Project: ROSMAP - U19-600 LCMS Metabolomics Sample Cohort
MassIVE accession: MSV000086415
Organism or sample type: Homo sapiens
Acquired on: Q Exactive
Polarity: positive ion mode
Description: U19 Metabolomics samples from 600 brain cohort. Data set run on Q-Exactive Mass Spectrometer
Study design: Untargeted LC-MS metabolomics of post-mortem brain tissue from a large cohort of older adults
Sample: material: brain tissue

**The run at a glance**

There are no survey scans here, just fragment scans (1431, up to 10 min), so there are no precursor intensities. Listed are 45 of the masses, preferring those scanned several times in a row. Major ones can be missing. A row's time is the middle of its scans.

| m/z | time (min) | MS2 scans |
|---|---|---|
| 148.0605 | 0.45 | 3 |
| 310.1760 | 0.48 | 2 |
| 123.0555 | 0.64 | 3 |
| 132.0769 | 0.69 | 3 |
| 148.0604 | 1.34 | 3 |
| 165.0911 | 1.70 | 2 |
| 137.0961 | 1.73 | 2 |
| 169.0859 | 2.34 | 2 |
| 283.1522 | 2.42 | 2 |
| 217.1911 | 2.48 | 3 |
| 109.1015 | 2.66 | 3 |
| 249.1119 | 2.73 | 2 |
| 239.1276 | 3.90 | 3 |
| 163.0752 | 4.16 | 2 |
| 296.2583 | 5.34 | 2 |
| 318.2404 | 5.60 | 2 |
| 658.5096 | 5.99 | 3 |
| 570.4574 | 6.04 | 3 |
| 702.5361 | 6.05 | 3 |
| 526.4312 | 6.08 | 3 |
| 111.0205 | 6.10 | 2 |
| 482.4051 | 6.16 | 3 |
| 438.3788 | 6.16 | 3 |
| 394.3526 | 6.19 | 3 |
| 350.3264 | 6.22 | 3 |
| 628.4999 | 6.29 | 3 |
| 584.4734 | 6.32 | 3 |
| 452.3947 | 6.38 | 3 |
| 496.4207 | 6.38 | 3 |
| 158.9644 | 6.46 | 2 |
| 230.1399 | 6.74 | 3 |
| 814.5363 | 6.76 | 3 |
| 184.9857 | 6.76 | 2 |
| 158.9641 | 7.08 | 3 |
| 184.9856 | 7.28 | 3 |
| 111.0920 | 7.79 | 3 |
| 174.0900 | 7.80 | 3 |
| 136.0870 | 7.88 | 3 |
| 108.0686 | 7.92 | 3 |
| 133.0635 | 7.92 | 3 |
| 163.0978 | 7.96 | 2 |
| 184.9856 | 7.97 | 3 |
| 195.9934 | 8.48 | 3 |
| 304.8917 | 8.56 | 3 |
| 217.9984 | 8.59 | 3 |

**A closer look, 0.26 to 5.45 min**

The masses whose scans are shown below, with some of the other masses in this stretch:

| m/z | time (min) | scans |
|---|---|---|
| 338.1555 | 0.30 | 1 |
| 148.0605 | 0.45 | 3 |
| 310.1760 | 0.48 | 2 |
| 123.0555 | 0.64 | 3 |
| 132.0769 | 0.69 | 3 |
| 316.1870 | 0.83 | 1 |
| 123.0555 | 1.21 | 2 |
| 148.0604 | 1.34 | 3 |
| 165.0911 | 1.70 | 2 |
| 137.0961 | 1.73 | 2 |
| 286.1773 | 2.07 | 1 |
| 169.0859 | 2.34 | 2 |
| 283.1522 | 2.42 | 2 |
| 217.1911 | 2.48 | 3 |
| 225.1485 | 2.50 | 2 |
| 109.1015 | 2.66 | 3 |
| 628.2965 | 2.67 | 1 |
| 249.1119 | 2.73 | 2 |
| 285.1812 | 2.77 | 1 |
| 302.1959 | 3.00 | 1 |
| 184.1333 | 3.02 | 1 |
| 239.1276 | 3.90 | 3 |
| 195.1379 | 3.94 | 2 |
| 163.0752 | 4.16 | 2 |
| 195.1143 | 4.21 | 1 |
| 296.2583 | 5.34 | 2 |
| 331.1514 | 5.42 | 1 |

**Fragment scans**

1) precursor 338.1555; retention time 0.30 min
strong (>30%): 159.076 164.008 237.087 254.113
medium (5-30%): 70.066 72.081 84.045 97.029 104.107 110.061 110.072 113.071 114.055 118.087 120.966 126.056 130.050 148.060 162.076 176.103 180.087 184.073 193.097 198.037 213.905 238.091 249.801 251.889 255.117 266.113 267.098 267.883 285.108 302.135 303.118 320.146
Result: Likely formula C12H23N3O8 ([M+H]+, ion C12H24N3O8+). A better scan would help confirm this. Estimated probability 0.91.
Structure candidates for C12H23N3O8 [M+H]+, most likely first:
- NC(=O)NCCCC(NCC(=O)C(O)C(O)C(O)CO)C(=O)O (in silico): 0.11
- NC(=O)NCCCC(NCC1(O)OC(CO)C(O)C1O)C(=O)O (in silico): 0.03
- none of these: 0.86
Peak assignments:
- 70.066: C4H8N+
- 72.081: C4H10N+
- 84.045: C4H6NO+
- 97.029: C5H5O2+
- 104.107: C5H14NO+
- 110.061: C6H8NO+
- 110.072: C5H8N3+
- 113.071: C5H9N2O+
- 114.055: C5H8NO2+
- 118.087: C5H12NO2+
- 126.056: C6H8NO2+
- 130.050: C5H8NO3+
- 148.060: C5H10NO4+
- 159.076: C6H11N2O3+
- 162.076: C6H12NO4+
- 176.103: C6H14N3O3+
- 180.087: C6H14NO5+
- 193.097: C10H13N2O2+
- 237.087: C11H13N2O4+
- 254.113: C11H16N3O4+
- 267.098: C12H15N2O5+
- 285.108: C12H17N2O6+ (2 H2O + NH3 lost)
- 302.135: C12H20N3O6+ (2 H2O lost)
- 320.146: C12H22N3O7+ (H2O lost)

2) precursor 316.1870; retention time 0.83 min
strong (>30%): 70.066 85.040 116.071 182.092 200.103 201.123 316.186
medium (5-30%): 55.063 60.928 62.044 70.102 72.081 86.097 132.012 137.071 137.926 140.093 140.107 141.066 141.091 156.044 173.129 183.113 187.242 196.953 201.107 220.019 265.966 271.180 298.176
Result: Likely formula C14H25N3O5 ([M+H]+, ion C14H26N3O5+). Estimated probability 0.79.
Peak assignments:
- 70.066: C4H8N+
- 72.081: C4H10N+
- 85.040: C3H5N2O+
- 86.097: C5H12N+
- 116.071: C5H10NO2+
- 137.071: C7H9N2O+
- 140.107: C8H14NO+
- 141.066: C6H9N2O2+
- 141.091: C8H13O2+
- 173.129: C8H17N2O2+
- 182.092: C8H12N3O2+
- 183.113: C9H15N2O2+
- 200.103: C8H14N3O3+
- 201.123: C9H17N2O3+
- 316.186: precursor

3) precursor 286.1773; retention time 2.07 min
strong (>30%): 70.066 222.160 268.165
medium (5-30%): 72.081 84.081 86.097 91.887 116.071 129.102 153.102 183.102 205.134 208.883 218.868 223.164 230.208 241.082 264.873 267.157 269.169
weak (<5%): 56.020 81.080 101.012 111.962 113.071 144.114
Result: Fragments with one fitting formula: 153.102 C8H13N2O+, 129.102 C6H13N2O+, 116.071 C5H10NO2+, 86.097 C5H12N+, 84.081 C5H10N+, 72.081 C4H10N+, 70.066 C4H8N+. Commonly read as 70.066 (proline immonium), though other structures fit.

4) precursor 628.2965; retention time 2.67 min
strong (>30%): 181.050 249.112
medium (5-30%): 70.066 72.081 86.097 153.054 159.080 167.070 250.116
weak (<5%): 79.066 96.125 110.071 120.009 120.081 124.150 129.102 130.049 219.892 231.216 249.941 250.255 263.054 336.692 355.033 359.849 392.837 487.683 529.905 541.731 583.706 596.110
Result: Fragments with one fitting formula: 159.080 C11H11O+, 86.097 C5H12N+, 72.081 C4H10N+, 70.066 C4H8N+. Commonly read as 70.066 (proline immonium), though other structures fit.

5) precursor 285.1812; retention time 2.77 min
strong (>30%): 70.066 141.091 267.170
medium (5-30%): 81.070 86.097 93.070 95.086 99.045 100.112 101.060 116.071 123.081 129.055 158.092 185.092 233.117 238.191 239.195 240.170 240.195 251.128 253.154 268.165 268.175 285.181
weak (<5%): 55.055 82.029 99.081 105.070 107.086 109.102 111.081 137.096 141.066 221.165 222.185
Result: Likely formula C14H24N2O4 ([M+H]+, ion C14H25N2O4+). Estimated probability 0.81.
Peak assignments:
- 55.055: C4H7+
- 70.066: C4H8N+
- 81.070: C6H9+
- 82.029: C4H4NO+
- 86.097: C5H12N+
- 93.070: C7H9+
- 95.086: C7H11+
- 99.045: C5H7O2+
- 100.112: C6H14N+
- 101.060: C5H9O2+
- 107.086: C8H11+
- 109.102: C8H13+
- 116.071: C5H10NO2+
- 123.081: C8H11O+
- 129.055: C6H9O3+
- 137.096: C9H13O+
- 141.066: C6H9N2O2+
- 141.091: C8H13O2+
- 185.092: C8H13N2O3+
- 267.170: C14H23N2O3+ (H2O lost)
- 285.181: precursor

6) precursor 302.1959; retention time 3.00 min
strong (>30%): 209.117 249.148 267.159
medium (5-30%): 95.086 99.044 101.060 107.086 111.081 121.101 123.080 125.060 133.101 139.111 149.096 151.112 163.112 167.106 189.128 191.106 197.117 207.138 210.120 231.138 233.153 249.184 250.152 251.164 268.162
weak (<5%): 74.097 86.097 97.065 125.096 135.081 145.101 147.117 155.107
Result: Likely formula C15H24O5 ([M+NH4]+, ion C15H28NO5+).

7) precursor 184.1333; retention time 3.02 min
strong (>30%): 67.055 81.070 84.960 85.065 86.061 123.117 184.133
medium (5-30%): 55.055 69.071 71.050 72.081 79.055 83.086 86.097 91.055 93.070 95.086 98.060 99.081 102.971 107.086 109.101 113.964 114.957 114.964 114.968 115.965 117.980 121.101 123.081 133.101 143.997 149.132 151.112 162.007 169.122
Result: Likely formula C10H17NO2 ([M+H]+, ion C10H18NO2+). Estimated probability 0.72.
Peak assignments:
- 55.055: C4H7+
- 67.055: C5H7+
- 69.071: C5H9+
- 71.050: C4H7O+
- 72.081: C4H10N+
- 79.055: C6H7+
- 81.070: C6H9+
- 83.086: C6H11+
- 85.065: C5H9O+ (C5H9NO lost)
- 86.061: C4H8NO+ (C6H10O lost)
- 86.097: C5H12N+ (C5H6O2 lost)
- 91.055: C7H7+
- 93.070: C7H9+ (C3H9NO2 lost)
- 95.086: C7H11+ (C3H7NO2 lost)
- 98.060: C5H8NO+ (C5H10O lost)
- 99.081: C6H11O+ (C4H7NO lost)
- 107.086: C8H11+ (C2H7NO2 lost)
- 109.101: C8H13+ (C2H5NO2 lost)
- 121.101: C9H13+ (CH5NO2 lost)
- 123.081: C8H11O+ (C2H7NO lost)
- 123.117: C9H15+ (CH3NO2 lost)
- 184.133: precursor

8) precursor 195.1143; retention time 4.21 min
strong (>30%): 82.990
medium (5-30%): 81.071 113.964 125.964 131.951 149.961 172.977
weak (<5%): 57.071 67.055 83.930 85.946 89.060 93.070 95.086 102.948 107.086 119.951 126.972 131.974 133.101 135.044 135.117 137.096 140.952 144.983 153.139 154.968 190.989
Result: Ion formula probably C8H20O3P+. The call may need more than this one scan. Estimated probability 0.78.
Peak assignments:
- 81.071: C6H9+
- 82.990: H4O3P+

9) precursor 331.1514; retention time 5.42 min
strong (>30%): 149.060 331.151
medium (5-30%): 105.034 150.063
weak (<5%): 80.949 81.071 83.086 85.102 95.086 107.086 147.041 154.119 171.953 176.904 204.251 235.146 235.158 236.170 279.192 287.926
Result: [M+Na]+ of C17H24O5; best candidate, uncertain: 2-(2-hexanoyloxyethoxy)ethyl benzoate, CCCCCC(=O)OCCOCCOC(=O)c1ccccc1. Estimated probability 0.60. Class: Benzene and substituted derivatives. This ion alone may not settle the call.
Peak assignments:
- 105.034: C7H5O+
- 149.060: C9H9O2+
- 331.151: precursor

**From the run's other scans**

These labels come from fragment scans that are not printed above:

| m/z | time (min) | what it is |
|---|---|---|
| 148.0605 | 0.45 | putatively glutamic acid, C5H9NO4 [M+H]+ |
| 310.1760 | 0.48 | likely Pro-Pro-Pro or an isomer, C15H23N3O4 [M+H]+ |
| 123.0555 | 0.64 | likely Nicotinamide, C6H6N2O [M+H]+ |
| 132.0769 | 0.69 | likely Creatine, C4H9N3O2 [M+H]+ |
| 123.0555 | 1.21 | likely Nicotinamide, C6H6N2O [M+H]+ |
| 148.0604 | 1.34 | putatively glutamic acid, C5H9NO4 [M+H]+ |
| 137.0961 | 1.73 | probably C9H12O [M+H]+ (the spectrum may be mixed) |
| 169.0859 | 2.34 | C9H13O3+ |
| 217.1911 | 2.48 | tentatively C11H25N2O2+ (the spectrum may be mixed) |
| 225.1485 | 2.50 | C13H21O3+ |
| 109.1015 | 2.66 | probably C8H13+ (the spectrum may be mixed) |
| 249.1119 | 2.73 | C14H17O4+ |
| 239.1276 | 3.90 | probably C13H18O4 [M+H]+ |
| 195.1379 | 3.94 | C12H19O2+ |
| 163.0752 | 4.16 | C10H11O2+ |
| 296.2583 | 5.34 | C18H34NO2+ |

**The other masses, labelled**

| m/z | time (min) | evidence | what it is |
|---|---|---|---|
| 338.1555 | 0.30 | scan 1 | probably C12H23N3O8 [M+H]+ |
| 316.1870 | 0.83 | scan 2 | probably C14H25N3O5 [M+H]+ |
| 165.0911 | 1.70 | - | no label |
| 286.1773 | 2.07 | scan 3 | no label |
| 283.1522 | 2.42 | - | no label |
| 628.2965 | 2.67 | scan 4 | no label |
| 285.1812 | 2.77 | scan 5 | probably C14H24N2O4 [M+H]+ |
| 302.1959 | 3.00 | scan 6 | probably C15H24O5 [M+NH4]+ |
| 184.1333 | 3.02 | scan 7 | probably C10H17NO2 [M+H]+ |
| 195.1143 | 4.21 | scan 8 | tentatively C8H20O3P+ |
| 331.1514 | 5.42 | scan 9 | tentatively 2-(2-hexanoyloxyethoxy)ethyl benzoate, C17H24O5 [M+Na]+, usually a lab contaminant |